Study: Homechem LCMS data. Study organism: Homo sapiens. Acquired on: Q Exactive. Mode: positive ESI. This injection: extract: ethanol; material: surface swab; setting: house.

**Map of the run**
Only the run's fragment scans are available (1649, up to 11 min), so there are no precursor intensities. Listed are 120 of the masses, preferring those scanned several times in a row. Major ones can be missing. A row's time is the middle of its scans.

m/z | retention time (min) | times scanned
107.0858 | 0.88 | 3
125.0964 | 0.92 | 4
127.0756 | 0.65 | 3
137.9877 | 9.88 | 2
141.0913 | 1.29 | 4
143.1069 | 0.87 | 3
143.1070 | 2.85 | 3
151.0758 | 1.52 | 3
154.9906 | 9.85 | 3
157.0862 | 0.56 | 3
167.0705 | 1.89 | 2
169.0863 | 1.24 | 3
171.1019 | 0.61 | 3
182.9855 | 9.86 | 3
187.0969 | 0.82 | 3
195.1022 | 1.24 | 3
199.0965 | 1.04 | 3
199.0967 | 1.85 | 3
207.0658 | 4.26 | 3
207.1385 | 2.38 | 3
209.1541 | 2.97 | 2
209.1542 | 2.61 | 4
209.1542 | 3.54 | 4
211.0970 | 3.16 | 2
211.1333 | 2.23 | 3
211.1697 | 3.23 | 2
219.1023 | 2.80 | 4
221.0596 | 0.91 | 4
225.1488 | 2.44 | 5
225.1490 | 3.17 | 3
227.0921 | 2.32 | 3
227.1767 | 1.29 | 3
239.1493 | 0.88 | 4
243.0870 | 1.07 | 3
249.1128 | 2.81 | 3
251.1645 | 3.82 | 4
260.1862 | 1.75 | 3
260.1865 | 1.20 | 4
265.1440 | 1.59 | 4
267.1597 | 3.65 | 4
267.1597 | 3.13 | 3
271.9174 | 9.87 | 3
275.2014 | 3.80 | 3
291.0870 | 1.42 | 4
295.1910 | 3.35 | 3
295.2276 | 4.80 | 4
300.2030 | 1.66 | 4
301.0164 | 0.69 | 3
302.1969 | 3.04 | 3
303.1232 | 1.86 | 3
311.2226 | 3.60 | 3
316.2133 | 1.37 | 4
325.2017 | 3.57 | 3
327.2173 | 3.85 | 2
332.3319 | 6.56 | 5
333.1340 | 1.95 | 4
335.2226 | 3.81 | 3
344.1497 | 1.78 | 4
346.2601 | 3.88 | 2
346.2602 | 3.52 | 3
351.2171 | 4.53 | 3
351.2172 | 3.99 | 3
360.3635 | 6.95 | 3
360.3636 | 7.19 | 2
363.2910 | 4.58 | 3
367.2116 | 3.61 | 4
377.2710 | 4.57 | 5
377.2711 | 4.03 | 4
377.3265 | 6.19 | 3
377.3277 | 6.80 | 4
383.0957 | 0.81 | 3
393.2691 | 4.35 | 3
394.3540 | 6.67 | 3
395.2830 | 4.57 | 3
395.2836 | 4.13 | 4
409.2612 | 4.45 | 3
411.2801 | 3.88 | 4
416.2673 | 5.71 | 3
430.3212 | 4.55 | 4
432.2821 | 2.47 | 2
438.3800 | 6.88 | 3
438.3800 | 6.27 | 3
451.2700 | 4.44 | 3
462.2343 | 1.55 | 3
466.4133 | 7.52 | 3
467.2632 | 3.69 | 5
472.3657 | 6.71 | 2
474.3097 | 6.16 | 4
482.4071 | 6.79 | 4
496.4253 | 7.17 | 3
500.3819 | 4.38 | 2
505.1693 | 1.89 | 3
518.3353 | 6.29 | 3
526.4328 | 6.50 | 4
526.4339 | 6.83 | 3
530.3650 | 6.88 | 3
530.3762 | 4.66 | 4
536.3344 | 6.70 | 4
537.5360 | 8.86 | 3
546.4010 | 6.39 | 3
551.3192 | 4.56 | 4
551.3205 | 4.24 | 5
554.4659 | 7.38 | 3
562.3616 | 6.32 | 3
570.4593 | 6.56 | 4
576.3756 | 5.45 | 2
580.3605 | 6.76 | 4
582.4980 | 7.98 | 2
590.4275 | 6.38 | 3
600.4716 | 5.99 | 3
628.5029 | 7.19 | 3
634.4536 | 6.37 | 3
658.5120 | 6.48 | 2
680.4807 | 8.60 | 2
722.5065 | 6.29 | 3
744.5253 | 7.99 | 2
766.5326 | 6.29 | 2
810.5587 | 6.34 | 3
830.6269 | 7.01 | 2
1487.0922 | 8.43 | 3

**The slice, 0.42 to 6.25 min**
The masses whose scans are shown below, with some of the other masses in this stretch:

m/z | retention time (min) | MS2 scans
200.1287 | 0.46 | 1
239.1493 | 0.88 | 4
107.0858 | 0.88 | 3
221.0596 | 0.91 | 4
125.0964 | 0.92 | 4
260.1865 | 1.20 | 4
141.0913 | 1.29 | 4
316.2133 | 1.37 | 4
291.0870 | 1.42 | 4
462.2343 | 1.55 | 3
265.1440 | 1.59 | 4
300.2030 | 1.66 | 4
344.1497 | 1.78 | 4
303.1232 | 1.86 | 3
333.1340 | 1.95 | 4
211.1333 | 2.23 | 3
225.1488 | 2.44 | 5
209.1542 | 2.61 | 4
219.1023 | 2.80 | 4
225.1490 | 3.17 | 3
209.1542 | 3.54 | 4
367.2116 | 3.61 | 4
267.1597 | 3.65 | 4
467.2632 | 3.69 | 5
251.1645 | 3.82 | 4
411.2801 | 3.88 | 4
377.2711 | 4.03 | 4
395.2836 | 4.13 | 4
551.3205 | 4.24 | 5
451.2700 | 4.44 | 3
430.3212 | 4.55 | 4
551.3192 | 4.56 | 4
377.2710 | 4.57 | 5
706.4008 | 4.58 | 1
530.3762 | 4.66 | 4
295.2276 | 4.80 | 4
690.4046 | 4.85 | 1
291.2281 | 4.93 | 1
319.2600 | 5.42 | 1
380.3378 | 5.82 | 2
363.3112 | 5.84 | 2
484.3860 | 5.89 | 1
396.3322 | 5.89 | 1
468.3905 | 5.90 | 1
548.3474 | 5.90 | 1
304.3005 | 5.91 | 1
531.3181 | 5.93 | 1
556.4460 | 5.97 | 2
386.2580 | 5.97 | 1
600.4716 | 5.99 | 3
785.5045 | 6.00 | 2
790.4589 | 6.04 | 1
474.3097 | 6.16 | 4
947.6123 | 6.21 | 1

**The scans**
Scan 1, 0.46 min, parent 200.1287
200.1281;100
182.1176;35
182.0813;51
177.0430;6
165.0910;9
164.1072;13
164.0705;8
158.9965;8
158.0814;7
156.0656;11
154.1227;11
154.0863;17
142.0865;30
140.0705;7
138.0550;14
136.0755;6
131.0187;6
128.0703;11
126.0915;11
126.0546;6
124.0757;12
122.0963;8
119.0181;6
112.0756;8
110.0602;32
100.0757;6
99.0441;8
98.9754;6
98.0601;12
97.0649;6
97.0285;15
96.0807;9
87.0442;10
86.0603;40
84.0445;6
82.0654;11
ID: Composition C10H18NO3+; not identified further.
Peaks:
- 82.0654 C5H8N+
- 84.0445 C4H6NO+
- 86.0603 C4H8NO+
- 87.0442 C4H7O2+
- 96.0807 C6H10N+
- 97.0285 C5H5O2+
- 97.0649 C6H9O+
- 98.0601 C5H8NO+
- 99.0441 C5H7O2+
- 100.0757 C5H10NO+
- 110.0602 C6H8NO+
- 112.0756 C6H10NO+
- 122.0963 C8H12N+
- 124.0757 C7H10NO+
- 126.0546 C6H8NO2+
- 126.0915 C7H12NO+
- 128.0703 C6H10NO2+
- 136.0755 C8H10NO+
- 138.0550 C7H8NO2+
- 140.0705 C7H10NO2+
- 142.0865 C7H12NO2+
- 154.0863 C8H12NO2+
- 154.1227 C9H16NO+
- 156.0656 C7H10NO3+
- 158.0814 C7H12NO3+
- 164.1072 C10H14NO+
- 165.0910 C10H13O2+
- 182.1176 C10H16NO2+
- 200.1281 C10H18NO3+ precursor

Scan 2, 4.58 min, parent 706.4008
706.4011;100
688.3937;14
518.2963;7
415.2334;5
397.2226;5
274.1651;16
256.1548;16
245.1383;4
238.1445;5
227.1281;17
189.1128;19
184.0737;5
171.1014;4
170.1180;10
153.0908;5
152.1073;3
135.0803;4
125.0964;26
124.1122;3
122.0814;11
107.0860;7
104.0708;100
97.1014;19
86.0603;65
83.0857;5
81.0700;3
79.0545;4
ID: Tentative formulas, best first: C34H60NO14+ 0.53. Under C34H60NO14+: peaks explained: 688.3937 C34H58NO13+, 518.2963 C25H44NO10+, 415.2334 C21H35O8+, 397.2226 C21H33O7+, 274.1651 C13H24NO5+, 256.1548 C13H22NO4+, 238.1445 C13H20NO3+, 227.1281 C12H19O4+, 189.1128 C9H17O4+, 171.1014 C9H15O3+, 170.1180 C9H16NO2+, 153.0908 C9H13O2+, 125.0964 C8H13O+, 122.0814 C4H12NO3+, 107.0860 C8H11+, 104.0708 C4H10NO2+, 97.1014 C7H13+, 86.0603 C4H8NO+, 83.0857 C6H11+, 79.0545 C6H7+.

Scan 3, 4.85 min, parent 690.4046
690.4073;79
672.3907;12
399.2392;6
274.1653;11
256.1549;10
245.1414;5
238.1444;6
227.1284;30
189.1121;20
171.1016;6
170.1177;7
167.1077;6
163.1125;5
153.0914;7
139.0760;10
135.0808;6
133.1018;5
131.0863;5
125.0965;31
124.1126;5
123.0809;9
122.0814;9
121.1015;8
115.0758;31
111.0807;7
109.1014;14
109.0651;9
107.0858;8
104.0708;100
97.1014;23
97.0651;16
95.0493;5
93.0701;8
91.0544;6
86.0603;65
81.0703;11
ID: Tentative formulas, best first: C38H60NO8S+ 0.20. Low-mass fragments fit 170.1177 C9H16NO2+, 163.1125 C11H15O+, 139.0760 C8H11O2+, 125.0965 C8H13O+, 124.1126 C8H14N+, 123.0809 C8H11O+, 122.0814 C4H12NO3+, 121.1015 C9H13+, 115.0758 C6H11O2+, 111.0807 C7H11O+, 109.1014 C8H13+, 109.0651 C7H9O+, 107.0858 C8H11+, 104.0708 C4H10NO2+, 97.1014 C7H13+, 97.0651 C6H9O+, 95.0493 C6H7O+, 93.0701 C7H9+, 91.0544 C7H7+, 86.0603 C4H8NO+, 81.0703 C6H9+.

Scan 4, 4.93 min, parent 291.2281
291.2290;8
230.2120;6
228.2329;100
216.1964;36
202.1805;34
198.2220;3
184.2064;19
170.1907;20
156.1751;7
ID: Composition C14H31N2O4+; not identified further.
Peaks:
- 156.1751 C10H22N+
- 170.1907 C11H24N+
- 184.2064 C12H26N+
- 202.1805 C11H24NO2+
- 216.1964 C12H26NO2+
- 230.2120 C13H28NO2+
- 291.2290 C14H31N2O4+ precursor

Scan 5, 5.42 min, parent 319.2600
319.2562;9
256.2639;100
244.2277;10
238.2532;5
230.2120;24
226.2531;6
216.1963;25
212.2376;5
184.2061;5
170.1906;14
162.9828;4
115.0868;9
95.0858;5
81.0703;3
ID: Ion formula probably C16H35N2O4+.

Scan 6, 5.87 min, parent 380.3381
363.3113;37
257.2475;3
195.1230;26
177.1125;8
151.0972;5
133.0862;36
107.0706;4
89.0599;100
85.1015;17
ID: [M+NH4]+ of C20H42O5; probably 3,6,9,12-Tetraoxatetracosan-1-ol, CCCCCCCCCCCCOCCOCCOCCOCCO or a near isomer. Likely class: Organooxygen compounds.
Peaks:
- 85.1015 C6H13+
- 107.0706 C4H11O3+
- 151.0972 C6H15O4+
- 195.1230 C8H19O5+
- 363.3113 C20H43O5+

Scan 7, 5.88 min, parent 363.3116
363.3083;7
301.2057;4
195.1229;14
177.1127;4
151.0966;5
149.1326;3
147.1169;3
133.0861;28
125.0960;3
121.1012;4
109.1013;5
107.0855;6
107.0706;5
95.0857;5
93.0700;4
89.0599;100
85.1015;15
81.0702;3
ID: Appears at about the same time as scan 6, and the two masses fit one molecule, C20H42O5, as [M+NH4]+ there and [M+H]+ here. Tentatively 3,6,9,12-Tetraoxatetracosan-1-ol, CCCCCCCCCCCCOCCOCCOCCOCCO or a related isomer (C20H42O5, [M+H]+). Likely class: Organooxygen compounds.
Peaks:
- 85.1015 C6H13+
- 95.0857 C7H11+
- 107.0706 C4H11O3+
- 107.0855 C8H11+
- 109.1013 C8H13+
- 151.0966 C6H15O4+
- 195.1229 C8H19O5+
- 363.3083 C20H43O5+ precursor
Possible structures for C20H42O5 [M+H]+ (probability):
- 30% 3,6,9,12-Tetraoxatetracosan-1-ol, CCCCCCCCCCCCOCCOCCOCCOCCO
- 3% 2-[2-[2-[2-(3-methylundecoxy)ethoxy]ethoxy]ethoxy]ethanol, CCCCCCCCC(C)CCOCCOCCOCCOCCO
- 67% other

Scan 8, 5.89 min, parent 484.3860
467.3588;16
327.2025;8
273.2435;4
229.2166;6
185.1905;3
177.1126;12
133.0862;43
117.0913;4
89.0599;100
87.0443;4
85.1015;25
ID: Tentatively CCCCCCCCCCOCCOCCOCCOCCOCCOCCOCCO or a related isomer (C24H50O8, [M+NH4]+). Likely class: Organooxygen compounds.
Peaks:
- 85.1015 C6H13+
- 89.0599 C4H9O2+
- 117.0913 C6H13O2+
- 133.0862 C6H13O3+
- 177.1126 C8H17O4+
- 229.2166 C14H29O2+
- 327.2025 C14H31O8+
- 467.3588 C24H51O8+

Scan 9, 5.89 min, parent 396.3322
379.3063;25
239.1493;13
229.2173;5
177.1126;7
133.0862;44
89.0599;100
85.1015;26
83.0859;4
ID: Tentatively 2-[2-[2-[2-(2-decoxyethoxy)ethoxy]ethoxy]ethoxy]ethanol, CCCCCCCCCCOCCOCCOCCOCCOCCO or a related isomer (C20H42O6, [M+NH4]+). Likely class: Organooxygen compounds.
Peaks:
- 85.1015 C6H13+
- 89.0599 C4H9O2+
- 133.0862 C6H13O3+
- 177.1126 C8H17O4+
- 239.1493 C10H23O6+
- 379.3063 C20H43O6+

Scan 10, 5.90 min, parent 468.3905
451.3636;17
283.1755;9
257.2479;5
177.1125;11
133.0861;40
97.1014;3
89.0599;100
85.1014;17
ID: Ion C24H54NO7+, likely [M+NH4]+ of C24H50O7; structure open. Likely class: Organooxygen compounds.
Peaks:
- 85.1014 C6H13+
- 257.2479 C16H33O2+
- 283.1755 C12H27O7+
- 451.3636 C24H51O7+
Possible structures for C24H50O7 [M+NH4]+ (probability):
- 38% Hexaethylene glycol monododecyl ether, CCCCCCCCCCCCOCCOCCOCCOCCOCCOCCO
- 5% CCCCCCCCCCC(C)OCCOCCOCCOCCOCCOCCO (in silico)
- 57% other

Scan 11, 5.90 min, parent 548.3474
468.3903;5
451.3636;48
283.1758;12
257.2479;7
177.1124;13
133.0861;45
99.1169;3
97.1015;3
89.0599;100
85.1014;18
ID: Tentatively CCCCCCCCCCCCOCCOCCOCCOCCOCCOCCOS(=O)(=O)O or a related isomer (C24H50O10S, [M+NH4]+). Likely class: Organic sulfuric acids and derivatives.
Peaks:
- 85.1014 C6H13+
- 89.0599 C4H9O2+
- 133.0861 C6H13O3+
- 177.1124 C8H17O4+
- 257.2479 C16H33O2+
- 283.1758 C12H27O7+
- 451.3636 C24H51O7+

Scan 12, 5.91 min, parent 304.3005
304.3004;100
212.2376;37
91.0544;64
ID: Benzododecinium, CCCCCCCCCCCC[N+](C)(C)Cc1ccccc1 or a close isomer (C21H38N, [M]+).
Peaks:
- 91.0544 C7H7+
- 212.2376 C14H30N+
- 304.3004 C21H38N+ precursor

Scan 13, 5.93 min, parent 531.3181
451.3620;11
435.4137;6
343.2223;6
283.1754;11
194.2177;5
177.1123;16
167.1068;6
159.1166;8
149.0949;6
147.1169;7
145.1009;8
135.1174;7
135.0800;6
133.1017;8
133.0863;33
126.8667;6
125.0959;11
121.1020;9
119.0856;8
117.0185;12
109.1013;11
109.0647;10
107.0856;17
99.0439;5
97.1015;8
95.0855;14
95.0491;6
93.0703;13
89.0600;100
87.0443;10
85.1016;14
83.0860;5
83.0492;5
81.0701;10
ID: Ion formula probably C27H47O10+. Another ion of the same compound would help confirm this.
Peaks:
- 81.0701 C6H9+
- 83.0492 C5H7O+
- 83.0860 C6H11+
- 85.1016 C6H13+
- 87.0443 C4H7O2+
- 89.0600 C4H9O2+
- 93.0703 C7H9+
- 95.0491 C6H7O+
- 95.0855 C7H11+
- 97.1015 C7H13+
- 99.0439 C5H7O2+
- 107.0856 C8H11+
- 109.0647 C7H9O+
- 109.1013 C8H13+
- 117.0185 C4H5O4+
- 119.0856 C9H11+
- 121.1020 C9H13+
- 125.0959 C8H13O+
- 133.0863 C6H13O3+
- 133.1017 C10H13+
- 135.1174 C10H15+
- 145.1009 C11H13+
- 147.1169 C11H15+
- 159.1166 C12H15+
- 167.1068 C10H15O2+
- 177.1123 C8H17O4+
- 283.1754 C12H27O7+

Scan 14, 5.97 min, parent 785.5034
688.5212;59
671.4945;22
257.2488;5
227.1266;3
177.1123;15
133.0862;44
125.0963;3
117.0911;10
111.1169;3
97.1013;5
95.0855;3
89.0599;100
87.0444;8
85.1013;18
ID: Low-mass fragments fit 133.0862 C6H13O3+, 117.0911 C6H13O2+, 97.1013 C7H13+, 89.0599 C4H9O2+, 87.0444 C4H7O2+, 85.1013 C6H13+. Commonly read as 133.0862 (polyethylene glycol unit), 89.0599 (polyethylene glycol unit), though other structures fit.

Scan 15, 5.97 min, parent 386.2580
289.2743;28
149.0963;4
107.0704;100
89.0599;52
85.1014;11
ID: [M+NH4]+ of C17H36O6S; probably 2-(2-tridecoxyethoxy)ethyl hydrogen sulfate, CCCCCCCCCCCCCOCCOCCOS(=O)(=O)O or a near isomer. Likely class: Organic sulfuric acids and derivatives.
Peaks:
- 85.1014 C6H13+
- 89.0599 C4H9O2+
- 107.0704 C4H11O3+
- 289.2743 C17H37O3+

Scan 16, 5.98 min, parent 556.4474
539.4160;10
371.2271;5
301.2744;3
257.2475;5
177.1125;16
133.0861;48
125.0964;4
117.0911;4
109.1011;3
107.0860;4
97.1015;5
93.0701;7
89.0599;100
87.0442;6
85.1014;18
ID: Low-mass fragments fit 133.0861 C6H13O3+, 93.0701 C7H9+, 89.0599 C4H9O2+, 87.0442 C4H7O2+, 85.1014 C6H13+. Commonly read as 133.0861 (polyethylene glycol unit), 89.0599 (polyethylene glycol unit), though other structures fit.

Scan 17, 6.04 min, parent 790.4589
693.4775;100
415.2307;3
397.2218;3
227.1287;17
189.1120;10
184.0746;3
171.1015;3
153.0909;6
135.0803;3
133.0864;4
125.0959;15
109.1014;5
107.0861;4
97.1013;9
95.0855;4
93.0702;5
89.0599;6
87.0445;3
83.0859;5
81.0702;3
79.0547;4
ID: Ion formula probably C34H73NNaO15S+. Another ion of the same compound would help confirm this.
Peaks:
- 83.0859 C6H11+
- 89.0599 C4H9O2+
- 93.0702 C7H9+
- 97.1013 C7H13+
- 107.0861 C8H11+
- 109.1014 C8H13+
- 125.0959 C8H13O+
- 133.0864 C6H13O3+
- 153.0909 C9H13O2+
- 189.1120 C9H17O4+
- 227.1287 C12H19O4+
- 693.4775 C34H70NaO12+

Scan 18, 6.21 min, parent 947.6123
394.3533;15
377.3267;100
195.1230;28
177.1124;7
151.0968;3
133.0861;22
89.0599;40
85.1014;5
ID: Low-mass fragments fit 133.0861 C6H13O3+, 89.0599 C4H9O2+, 85.1014 C6H13+. Commonly read as 133.0861 (polyethylene glycol unit), 89.0599 (polyethylene glycol unit), though other structures fit.

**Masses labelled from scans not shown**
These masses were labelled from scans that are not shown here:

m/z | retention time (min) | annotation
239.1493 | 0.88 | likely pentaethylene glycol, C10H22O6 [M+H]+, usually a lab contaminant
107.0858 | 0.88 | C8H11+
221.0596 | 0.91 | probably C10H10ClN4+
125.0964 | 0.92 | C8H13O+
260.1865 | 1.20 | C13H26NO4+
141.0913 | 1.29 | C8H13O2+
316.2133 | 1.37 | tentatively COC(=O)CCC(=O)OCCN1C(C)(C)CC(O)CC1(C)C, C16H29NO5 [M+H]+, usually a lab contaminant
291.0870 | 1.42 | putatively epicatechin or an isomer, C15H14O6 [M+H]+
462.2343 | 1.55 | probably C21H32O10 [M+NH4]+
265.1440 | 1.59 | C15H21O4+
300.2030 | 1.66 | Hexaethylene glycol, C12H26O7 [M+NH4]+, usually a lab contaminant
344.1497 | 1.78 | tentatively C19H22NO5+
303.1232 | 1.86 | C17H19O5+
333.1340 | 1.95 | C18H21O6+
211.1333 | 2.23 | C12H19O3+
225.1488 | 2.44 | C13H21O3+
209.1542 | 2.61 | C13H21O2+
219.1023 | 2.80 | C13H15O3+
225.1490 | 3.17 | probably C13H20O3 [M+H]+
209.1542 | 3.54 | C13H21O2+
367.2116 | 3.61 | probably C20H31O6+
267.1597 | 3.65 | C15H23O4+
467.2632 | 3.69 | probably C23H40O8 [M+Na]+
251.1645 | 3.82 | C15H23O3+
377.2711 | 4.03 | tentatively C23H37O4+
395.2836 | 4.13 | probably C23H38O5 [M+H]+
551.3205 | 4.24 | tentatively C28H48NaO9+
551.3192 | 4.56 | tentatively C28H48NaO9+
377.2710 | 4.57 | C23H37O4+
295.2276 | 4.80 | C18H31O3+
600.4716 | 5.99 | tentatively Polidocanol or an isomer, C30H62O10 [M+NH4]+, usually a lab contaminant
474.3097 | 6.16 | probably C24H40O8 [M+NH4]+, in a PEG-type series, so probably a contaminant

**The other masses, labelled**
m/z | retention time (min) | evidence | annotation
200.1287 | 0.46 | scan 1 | C10H18NO3+
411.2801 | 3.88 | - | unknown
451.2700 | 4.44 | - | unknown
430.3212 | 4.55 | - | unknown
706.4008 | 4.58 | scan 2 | unknown
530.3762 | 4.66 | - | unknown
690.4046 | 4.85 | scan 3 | unknown
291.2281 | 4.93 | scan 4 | C14H31N2O4+
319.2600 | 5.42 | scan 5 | tentatively C16H35N2O4+
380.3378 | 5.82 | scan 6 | likely 3,6,9,12-Tetraoxatetracosan-1-ol or an isomer, C20H42O5 [M+NH4]+, usually a lab contaminant
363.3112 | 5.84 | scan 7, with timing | probably [M+H]+ of the molecule that gives 380.3378 (likely 3,6,9,12-Tetraoxatetracosan-1-ol or an isomer), usually a lab contaminant
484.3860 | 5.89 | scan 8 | tentatively CCCCCCCCCCOCCOCCOCCOCCOCCOCCOCCO or an isomer, C24H50O8 [M+NH4]+, usually a lab contaminant
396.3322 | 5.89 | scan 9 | tentatively 2-[2-[2-[2-(2-decoxyethoxy)ethoxy]ethoxy]ethoxy]ethanol or an isomer, C20H42O6 [M+NH4]+, usually a lab contaminant
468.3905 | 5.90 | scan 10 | probably C24H50O7 [M+NH4]+, in a PEG-type series, so probably a contaminant
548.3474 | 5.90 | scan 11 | tentatively CCCCCCCCCCCCOCCOCCOCCOCCOCCOCCOS(=O)(=O)O or an isomer, C24H50O10S [M+NH4]+, usually a lab contaminant
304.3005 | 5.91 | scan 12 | Benzododecinium or an isomer, C21H38N [M]+, usually a lab contaminant
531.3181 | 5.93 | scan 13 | tentatively C27H47O10+
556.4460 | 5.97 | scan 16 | unknown
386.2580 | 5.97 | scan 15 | likely 2-(2-tridecoxyethoxy)ethyl hydrogen sulfate or an isomer, C17H36O6S [M+NH4]+, usually a lab contaminant
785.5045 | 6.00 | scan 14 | unknown
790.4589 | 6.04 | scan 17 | tentatively C34H73NNaO15S+
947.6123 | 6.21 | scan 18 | unknown

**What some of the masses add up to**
- At 5.82 min, 2 masses probably come from one molecule, likely 3,6,9,12-Tetraoxatetracosan-1-ol or an isomer (C20H42O5), usually a lab contaminant: 380.3378 [M+NH4]+ and 363.3112 [M+H]+.